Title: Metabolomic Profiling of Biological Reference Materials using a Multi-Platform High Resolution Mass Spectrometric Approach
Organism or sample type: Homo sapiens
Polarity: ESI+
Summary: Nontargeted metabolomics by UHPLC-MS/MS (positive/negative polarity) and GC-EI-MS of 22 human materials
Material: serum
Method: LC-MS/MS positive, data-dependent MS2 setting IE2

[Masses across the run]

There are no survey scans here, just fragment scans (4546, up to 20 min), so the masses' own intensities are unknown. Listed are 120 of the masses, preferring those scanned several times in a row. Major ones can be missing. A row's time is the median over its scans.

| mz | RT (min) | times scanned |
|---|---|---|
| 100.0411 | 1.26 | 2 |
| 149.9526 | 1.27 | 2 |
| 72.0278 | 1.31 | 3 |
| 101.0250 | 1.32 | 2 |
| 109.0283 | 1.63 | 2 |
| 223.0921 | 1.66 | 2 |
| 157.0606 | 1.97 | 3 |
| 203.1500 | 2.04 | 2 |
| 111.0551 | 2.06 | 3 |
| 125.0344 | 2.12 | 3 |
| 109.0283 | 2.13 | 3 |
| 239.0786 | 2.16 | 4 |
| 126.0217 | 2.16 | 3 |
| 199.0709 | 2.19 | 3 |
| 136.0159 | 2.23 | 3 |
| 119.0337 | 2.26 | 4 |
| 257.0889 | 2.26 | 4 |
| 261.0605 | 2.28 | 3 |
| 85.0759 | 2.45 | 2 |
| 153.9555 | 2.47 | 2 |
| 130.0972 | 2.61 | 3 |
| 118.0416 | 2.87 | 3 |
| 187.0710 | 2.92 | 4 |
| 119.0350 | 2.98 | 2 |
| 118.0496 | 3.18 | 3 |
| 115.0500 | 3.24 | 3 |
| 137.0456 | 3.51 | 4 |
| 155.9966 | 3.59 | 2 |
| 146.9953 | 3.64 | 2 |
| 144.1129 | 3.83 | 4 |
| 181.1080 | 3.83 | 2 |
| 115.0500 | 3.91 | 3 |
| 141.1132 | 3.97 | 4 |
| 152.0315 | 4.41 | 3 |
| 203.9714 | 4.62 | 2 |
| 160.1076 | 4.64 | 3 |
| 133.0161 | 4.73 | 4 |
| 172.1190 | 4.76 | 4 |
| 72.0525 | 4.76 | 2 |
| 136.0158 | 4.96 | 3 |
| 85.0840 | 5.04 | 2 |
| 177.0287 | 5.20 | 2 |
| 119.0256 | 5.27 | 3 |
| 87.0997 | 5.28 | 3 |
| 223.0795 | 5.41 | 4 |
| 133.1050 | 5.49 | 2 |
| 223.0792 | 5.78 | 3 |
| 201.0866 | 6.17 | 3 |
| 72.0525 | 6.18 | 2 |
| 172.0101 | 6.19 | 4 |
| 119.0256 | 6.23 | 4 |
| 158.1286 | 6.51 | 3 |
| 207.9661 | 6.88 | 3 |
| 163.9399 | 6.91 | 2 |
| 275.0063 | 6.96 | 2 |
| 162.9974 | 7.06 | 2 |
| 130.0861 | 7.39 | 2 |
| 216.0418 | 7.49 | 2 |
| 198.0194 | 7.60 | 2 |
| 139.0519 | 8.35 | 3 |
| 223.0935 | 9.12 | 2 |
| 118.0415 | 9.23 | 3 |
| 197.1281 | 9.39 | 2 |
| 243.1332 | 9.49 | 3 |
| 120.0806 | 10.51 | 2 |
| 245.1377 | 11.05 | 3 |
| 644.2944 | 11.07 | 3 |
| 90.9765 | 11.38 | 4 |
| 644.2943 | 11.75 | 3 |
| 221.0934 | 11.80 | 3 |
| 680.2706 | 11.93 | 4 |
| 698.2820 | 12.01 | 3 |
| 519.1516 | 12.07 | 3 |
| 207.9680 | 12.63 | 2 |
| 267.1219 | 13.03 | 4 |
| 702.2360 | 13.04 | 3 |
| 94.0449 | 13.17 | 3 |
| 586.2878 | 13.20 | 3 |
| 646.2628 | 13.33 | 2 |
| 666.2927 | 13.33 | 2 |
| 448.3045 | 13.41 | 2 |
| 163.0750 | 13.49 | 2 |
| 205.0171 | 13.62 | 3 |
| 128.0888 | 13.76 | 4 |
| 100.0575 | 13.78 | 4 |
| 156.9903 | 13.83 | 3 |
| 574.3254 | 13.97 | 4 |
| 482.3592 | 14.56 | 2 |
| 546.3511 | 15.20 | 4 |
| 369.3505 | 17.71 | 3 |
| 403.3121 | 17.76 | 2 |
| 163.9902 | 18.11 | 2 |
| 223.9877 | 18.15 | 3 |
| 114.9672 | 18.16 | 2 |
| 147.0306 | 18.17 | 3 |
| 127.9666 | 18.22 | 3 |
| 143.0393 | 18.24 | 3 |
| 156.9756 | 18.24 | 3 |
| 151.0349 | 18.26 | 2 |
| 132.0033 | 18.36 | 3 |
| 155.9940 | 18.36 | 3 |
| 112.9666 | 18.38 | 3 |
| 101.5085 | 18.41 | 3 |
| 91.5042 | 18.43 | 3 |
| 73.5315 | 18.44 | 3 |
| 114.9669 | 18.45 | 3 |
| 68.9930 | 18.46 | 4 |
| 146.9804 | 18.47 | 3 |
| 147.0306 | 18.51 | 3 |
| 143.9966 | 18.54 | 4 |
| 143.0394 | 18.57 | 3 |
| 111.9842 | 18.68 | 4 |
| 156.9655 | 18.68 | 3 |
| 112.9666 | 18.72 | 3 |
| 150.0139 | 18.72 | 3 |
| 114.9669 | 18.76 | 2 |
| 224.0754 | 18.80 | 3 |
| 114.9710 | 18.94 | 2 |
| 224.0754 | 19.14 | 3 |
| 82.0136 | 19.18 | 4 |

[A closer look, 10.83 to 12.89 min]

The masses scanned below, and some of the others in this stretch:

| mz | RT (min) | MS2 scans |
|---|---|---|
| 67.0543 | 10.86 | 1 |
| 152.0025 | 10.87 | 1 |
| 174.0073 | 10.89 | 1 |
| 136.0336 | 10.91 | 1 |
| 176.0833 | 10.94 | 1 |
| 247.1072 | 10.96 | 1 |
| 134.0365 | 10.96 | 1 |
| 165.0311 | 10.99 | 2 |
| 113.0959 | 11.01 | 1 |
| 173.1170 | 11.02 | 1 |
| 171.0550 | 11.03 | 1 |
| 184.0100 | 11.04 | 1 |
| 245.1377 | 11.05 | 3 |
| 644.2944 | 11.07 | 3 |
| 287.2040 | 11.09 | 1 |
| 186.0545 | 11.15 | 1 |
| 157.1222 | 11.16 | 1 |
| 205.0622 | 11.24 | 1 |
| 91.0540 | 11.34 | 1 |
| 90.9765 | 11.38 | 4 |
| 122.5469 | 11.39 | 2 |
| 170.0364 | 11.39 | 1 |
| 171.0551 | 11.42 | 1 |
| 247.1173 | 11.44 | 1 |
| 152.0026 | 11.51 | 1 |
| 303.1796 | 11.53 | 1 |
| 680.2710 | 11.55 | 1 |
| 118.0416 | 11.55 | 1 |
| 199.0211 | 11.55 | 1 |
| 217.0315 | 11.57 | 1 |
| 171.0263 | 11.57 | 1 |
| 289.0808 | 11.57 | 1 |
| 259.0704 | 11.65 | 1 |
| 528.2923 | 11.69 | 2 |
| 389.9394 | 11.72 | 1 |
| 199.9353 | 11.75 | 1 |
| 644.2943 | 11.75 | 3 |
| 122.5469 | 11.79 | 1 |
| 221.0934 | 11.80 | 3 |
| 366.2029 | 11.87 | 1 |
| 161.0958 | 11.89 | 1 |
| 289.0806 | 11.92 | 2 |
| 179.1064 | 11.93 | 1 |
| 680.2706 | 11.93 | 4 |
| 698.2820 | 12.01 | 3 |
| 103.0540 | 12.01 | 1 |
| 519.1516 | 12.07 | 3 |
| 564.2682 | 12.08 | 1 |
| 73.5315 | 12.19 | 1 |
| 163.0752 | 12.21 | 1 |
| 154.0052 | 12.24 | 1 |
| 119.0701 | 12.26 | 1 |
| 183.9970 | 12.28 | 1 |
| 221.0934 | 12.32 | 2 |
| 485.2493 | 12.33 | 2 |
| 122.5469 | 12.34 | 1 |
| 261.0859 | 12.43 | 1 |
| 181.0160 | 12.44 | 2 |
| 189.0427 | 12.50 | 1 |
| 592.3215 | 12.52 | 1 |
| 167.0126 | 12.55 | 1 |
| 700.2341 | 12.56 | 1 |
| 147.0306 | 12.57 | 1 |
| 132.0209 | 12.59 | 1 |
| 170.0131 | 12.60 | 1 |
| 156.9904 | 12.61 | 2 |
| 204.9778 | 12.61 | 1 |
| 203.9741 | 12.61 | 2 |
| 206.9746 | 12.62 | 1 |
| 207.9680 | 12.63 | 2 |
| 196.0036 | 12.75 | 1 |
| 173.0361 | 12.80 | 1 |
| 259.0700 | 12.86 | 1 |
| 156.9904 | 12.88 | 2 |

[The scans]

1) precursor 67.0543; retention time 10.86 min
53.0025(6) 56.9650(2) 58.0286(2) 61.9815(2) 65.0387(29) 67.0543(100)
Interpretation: Composition C5H7+; not identified further. This scan alone may not settle the call.

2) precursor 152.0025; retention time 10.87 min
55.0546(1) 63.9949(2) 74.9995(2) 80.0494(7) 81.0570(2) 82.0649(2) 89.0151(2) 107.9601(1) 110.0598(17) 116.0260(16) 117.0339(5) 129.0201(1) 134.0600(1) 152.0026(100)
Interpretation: Ion formula probably C5H8Cl2N+.
Peak assignments:
  152.0026 precursor
  116.0260 C5H7ClN+ loss of HCl
  89.0151 C4H6Cl+ loss of CH2ClN
  82.0649 C5H8N+ loss of Cl2
  74.9995 C3H4Cl+ loss of C2H4ClN
  63.9949 CH3ClN+ loss of C4H5Cl
  55.0546 C4H7+ loss of CHCl2N
Possible structures for C5H7Cl2N [M+H]+ (probability):
  ClC1=C(Cl)NCCC1 (in silico): 0.10
  something else: 0.90

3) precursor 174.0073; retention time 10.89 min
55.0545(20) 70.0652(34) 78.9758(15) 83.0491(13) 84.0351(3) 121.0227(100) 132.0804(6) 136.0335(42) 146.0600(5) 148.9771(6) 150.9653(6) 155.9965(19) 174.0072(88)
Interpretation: Precursor loses H2O to 155.9965.

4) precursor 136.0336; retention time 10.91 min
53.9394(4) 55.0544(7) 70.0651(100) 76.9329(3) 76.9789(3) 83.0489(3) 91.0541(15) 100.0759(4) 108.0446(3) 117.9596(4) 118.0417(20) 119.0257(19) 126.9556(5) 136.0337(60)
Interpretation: Small ions: 91.0541 C7H7+.

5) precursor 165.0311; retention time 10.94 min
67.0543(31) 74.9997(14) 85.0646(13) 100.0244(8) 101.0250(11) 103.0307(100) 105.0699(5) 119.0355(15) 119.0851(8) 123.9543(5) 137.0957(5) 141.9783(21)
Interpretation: Ion formula probably C7H10KO2+. This ion alone may not settle the call. Some main peaks are unassigned, so the spectrum may be mixed.

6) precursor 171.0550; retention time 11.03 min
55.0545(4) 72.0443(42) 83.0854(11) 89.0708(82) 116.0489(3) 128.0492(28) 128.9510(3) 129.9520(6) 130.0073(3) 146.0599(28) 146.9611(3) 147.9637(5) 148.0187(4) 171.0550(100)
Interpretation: Composition C10H7N2O+; not identified further. This ion alone may not settle the call.

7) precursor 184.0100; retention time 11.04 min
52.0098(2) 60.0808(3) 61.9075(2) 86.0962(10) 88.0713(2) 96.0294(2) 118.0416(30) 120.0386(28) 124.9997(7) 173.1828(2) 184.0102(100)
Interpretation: Unknown.

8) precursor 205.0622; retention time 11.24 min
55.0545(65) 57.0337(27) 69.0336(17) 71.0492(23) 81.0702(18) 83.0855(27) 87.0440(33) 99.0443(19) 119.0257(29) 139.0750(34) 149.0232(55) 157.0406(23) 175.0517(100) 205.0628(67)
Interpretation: Ion formula probably C10H14KO2+. This ion alone may not settle the call.
Peak assignments:
  205.0628 precursor
  175.0517 C9H12KO+ loss of CH2O
  157.0406 C9H10K+ loss of CH4O2
  139.0750 C8H11O2+ loss of C2H3K
  119.0257 C6H8K+ loss of C4H6O2
  99.0443 C5H7O2+
  87.0440 C4H7O2+
  83.0855 C6H11+
  81.0702 C6H9+
  71.0492 C4H7O+
  69.0336 C4H5O+
  57.0337 C3H5O+
  55.0545 C4H7+

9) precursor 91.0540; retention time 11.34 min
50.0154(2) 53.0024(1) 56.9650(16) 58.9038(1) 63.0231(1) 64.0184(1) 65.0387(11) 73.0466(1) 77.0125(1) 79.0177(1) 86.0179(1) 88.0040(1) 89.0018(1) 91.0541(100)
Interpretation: Ion formula probably C7H7+.

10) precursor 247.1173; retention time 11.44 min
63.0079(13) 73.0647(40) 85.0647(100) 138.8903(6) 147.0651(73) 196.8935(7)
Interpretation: Ion formula probably C11H19O6+.
Peak assignments:
  147.0651 C6H11O4+
  85.0647 C5H9O+
  73.0647 C4H9O+
  63.0079 CH3O3+

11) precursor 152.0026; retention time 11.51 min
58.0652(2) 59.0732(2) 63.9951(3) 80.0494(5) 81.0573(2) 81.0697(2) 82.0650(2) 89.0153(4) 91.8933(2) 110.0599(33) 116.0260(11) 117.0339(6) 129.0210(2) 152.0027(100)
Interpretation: Ion formula probably C5H8Cl2N+.

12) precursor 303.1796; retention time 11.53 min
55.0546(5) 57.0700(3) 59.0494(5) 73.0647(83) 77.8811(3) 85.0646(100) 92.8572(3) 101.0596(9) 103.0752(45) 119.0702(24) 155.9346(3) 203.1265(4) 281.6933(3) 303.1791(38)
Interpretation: Ion formula probably C15H27O6+.
Peak assignments:
  303.1791 precursor
  203.1265 C10H19O4+
  119.0702 C5H11O3+
  103.0752 C5H11O2+
  101.0596 C5H9O2+
  85.0646 C5H9O+
  73.0647 C4H9O+
  59.0494 C3H7O+
  55.0546 C4H7+

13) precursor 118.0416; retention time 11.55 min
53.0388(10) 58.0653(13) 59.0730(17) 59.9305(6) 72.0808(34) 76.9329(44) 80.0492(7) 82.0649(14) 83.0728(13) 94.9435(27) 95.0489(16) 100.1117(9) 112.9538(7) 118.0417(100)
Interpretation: Composition C5H9ClN+; not identified further. Possibly formed in the source.

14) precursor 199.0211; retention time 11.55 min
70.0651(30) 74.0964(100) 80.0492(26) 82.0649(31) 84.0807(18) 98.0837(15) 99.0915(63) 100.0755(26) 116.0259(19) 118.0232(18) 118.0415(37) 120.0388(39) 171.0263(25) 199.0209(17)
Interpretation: Precursor loses CO to 171.0263.

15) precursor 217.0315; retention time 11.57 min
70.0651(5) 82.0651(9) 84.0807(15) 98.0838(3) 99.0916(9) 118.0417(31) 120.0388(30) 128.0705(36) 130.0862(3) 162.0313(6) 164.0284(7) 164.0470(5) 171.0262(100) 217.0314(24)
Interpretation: Composition C6H13Cl2N2O2+; not identified further. The selected precursor is its M+2 isotope peak.

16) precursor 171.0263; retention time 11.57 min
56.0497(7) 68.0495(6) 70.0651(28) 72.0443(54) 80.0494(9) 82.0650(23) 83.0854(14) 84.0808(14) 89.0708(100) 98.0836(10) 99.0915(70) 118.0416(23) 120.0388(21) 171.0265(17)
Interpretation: Ion formula probably C5H11Cl2N2+. The selected precursor is its M+2 isotope peak.

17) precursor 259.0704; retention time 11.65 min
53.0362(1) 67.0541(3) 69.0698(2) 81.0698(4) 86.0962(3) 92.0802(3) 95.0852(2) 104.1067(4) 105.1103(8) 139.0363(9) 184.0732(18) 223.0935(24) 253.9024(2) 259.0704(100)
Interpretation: Precursor loses HCl to 223.0935. Small ions: 104.1067 C5H14NO+, 95.0852 C7H11+, 81.0698 C6H9+, 69.0698 C5H9+, 67.0541 C5H7+. Commonly read as 104.1067 (choline), though other structures fit.

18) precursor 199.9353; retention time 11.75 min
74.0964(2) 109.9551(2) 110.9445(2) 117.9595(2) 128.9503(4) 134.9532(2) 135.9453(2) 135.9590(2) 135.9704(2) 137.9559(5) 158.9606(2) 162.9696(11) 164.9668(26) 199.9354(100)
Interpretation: Reads as inorganic or metal-containing ion.

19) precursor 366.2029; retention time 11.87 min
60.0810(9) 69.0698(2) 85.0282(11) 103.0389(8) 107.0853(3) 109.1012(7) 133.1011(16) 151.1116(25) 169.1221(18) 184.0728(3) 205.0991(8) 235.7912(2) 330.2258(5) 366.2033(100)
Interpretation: Precursor loses HCl to 330.2258. Small ions: 169.1221 C10H17O2+, 151.1116 C10H15O+, 133.1011 C10H13+, 109.1012 C8H13+, 107.0853 C8H11+, 103.0389 C4H7O3+, 85.0282 C4H5O2+, 69.0698 C5H9+, 60.0810 C3H10N+. Commonly read as 85.0282 (the acylcarnitine marker), though other structures fit. Tentative formulas, best first: C16H33NO6P+, score 0.30.

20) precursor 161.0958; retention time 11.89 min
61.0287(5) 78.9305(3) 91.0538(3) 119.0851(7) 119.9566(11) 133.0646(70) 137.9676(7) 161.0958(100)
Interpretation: Composition C11H13O+; not identified further.
Peak assignments:
  161.0958 precursor
  133.0646 C9H9O+ loss of C2H4
  119.0851 C9H11+ loss of C2H2O
  91.0538 C7H7+ loss of C4H6O
Possible structures for C11H14O2 [M+H-H2O]+ (probability):
  Ethyl 3-phenylpropionate, CCOC(=O)CCc1ccccc1: 0.15
  1-[4-(1-hydroxypropyl)phenyl]ethanone, CCC(O)c1ccc(C(C)=O)cc1: 0.05
  3-(4-ethylphenyl)propanoic Acid, CCc1ccc(CCC(=O)O)cc1: 0.03
  something else: 0.77

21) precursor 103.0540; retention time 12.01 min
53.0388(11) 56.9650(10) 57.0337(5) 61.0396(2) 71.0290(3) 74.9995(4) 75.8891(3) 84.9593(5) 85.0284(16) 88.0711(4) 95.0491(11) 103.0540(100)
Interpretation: Composition C8H7+; not identified further.

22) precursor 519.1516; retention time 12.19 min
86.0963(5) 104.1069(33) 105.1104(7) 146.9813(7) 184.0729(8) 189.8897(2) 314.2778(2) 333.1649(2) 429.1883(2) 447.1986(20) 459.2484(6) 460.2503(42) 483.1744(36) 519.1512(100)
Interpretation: Precursor loses HCl to 483.1744. Small ions: 104.1069 C5H14NO+, 86.0963 C5H12N+. Commonly read as 104.1069 (choline), though other structures fit.

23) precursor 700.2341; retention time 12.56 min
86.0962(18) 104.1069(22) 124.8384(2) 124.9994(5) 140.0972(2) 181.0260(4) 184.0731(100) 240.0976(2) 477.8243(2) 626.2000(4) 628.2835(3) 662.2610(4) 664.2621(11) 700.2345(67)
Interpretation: Small ions: 104.1069 C5H14NO+, 86.0962 C5H12N+. Commonly read as 104.1069 (choline), though other structures fit.

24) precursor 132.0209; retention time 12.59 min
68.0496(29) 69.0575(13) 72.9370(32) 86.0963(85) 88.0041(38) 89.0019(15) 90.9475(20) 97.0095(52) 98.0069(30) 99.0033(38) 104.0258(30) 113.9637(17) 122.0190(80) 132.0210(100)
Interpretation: Composition C5H7ClNO+; not identified further. Possibly formed in the source. Some main peaks are unassigned, so the spectrum may be mixed.

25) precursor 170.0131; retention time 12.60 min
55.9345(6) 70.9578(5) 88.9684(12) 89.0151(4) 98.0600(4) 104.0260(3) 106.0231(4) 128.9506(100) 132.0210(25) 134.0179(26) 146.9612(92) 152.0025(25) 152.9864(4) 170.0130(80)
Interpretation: Likely iron adduct ion: FeC5H10N2O+.

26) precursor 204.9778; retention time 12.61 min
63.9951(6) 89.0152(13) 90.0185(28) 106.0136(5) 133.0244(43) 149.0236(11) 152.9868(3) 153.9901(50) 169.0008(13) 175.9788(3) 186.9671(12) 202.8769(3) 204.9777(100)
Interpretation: Ion formula probably C5H9Cl3NO+. The selected precursor is its M+1 isotope peak.

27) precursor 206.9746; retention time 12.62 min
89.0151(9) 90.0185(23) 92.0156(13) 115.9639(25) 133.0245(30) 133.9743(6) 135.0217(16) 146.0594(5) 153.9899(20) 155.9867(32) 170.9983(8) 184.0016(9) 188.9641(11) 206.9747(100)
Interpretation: Precursor loses H2O to 188.9641, HCl to 170.9983.

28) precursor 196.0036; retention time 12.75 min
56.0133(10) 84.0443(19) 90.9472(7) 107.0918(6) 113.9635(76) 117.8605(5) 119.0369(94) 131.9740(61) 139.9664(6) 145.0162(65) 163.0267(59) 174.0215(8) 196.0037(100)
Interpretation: Small ions: 56.0133 C2H2NO+. Tentative formulas, best first: C5H8Cl2N3O+, score 0.14.

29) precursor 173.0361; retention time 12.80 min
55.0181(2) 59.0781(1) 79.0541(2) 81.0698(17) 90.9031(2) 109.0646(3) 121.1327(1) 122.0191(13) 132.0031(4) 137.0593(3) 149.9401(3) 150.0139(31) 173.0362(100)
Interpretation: Small ions: 109.0646 C7H9O+, 81.0698 C6H9+, 79.0541 C6H7+, 55.0181 C3H3O+.

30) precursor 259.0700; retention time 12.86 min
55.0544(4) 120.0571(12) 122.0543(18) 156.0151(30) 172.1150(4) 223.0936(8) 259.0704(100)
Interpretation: Precursor loses HCl to 223.0936. Small ions: 55.0544 C4H7+.

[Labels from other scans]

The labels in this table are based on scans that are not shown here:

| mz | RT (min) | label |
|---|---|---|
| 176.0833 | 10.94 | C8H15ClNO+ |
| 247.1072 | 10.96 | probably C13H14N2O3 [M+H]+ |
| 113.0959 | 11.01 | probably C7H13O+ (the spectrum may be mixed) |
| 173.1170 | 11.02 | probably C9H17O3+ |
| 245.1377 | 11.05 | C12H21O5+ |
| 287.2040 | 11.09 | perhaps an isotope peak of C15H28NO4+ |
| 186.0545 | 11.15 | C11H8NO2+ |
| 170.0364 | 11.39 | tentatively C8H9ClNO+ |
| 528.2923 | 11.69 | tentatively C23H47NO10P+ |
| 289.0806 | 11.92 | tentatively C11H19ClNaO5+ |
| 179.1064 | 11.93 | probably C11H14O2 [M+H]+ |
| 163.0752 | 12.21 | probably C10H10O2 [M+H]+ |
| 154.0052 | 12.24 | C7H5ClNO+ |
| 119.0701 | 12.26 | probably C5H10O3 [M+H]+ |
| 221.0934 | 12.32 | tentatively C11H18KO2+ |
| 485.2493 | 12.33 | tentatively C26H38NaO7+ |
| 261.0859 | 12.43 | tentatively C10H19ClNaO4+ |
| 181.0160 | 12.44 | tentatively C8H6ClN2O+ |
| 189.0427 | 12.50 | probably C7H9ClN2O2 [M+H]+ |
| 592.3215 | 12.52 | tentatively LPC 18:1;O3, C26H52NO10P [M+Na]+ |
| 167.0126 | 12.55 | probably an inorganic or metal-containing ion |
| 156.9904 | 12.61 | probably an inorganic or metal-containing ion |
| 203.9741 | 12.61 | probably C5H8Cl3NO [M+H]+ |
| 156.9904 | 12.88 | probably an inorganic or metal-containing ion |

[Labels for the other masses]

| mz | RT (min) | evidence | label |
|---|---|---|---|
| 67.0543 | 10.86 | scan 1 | probably C5H7+ |
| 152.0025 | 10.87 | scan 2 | tentatively C5H8Cl2N+ |
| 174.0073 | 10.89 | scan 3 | unlabelled |
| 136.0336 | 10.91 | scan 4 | unlabelled |
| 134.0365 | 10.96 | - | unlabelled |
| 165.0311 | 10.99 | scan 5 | tentatively C7H10KO2+ (the spectrum may be mixed) |
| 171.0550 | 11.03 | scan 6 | probably C10H7N2O+ |
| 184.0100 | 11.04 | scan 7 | unlabelled |
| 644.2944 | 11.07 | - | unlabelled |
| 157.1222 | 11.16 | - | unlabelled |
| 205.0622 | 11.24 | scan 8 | tentatively C10H14KO2+ |
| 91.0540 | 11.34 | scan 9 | tentatively C7H7+ |
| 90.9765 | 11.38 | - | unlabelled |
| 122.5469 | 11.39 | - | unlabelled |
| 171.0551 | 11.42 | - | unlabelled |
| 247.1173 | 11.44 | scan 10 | tentatively C11H19O6+ |
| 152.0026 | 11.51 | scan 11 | tentatively C5H8Cl2N+ |
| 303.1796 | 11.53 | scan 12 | tentatively C15H27O6+ |
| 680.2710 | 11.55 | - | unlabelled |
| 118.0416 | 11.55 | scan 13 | probably C5H9ClN+ |
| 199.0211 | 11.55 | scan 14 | unlabelled |
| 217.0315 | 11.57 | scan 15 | perhaps an isotope peak of C6H13Cl2N2O2+ |
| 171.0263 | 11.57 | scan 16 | perhaps an isotope peak of C5H11Cl2N2+ |
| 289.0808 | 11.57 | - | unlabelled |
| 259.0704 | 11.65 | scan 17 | unlabelled |
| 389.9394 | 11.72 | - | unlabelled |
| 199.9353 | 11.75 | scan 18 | probably an inorganic or metal-containing ion |
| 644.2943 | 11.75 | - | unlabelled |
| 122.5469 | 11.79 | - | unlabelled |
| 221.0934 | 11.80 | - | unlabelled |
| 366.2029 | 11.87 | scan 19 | unlabelled |
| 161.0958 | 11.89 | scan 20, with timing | probably [M+H-H2O]+ of the molecule that gives 179.1064 (C11H14O2) |
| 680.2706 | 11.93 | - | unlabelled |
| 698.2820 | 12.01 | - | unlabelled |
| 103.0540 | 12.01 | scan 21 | probably C8H7+ |
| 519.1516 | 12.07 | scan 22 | unlabelled |
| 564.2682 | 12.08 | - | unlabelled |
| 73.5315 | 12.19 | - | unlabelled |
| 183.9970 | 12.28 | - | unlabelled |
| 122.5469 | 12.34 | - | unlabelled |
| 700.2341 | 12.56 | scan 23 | unlabelled |
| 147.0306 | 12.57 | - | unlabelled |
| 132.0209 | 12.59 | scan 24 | probably C5H7ClNO+ (the spectrum may be mixed) |
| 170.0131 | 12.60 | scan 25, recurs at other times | probably an iron adduct ion (perhaps background, or a peak's tail) |
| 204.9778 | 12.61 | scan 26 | perhaps an isotope peak of C5H9Cl3NO+ |
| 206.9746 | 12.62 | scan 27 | unlabelled |
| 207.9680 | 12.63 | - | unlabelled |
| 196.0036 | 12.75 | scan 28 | unlabelled |
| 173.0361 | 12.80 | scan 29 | unlabelled |
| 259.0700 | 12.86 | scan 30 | unlabelled |

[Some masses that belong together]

- At 11.93 min, 2 masses probably come from one molecule, C11H14O2: 179.1064 [M+H]+ and 161.0958 [M+H-H2O]+.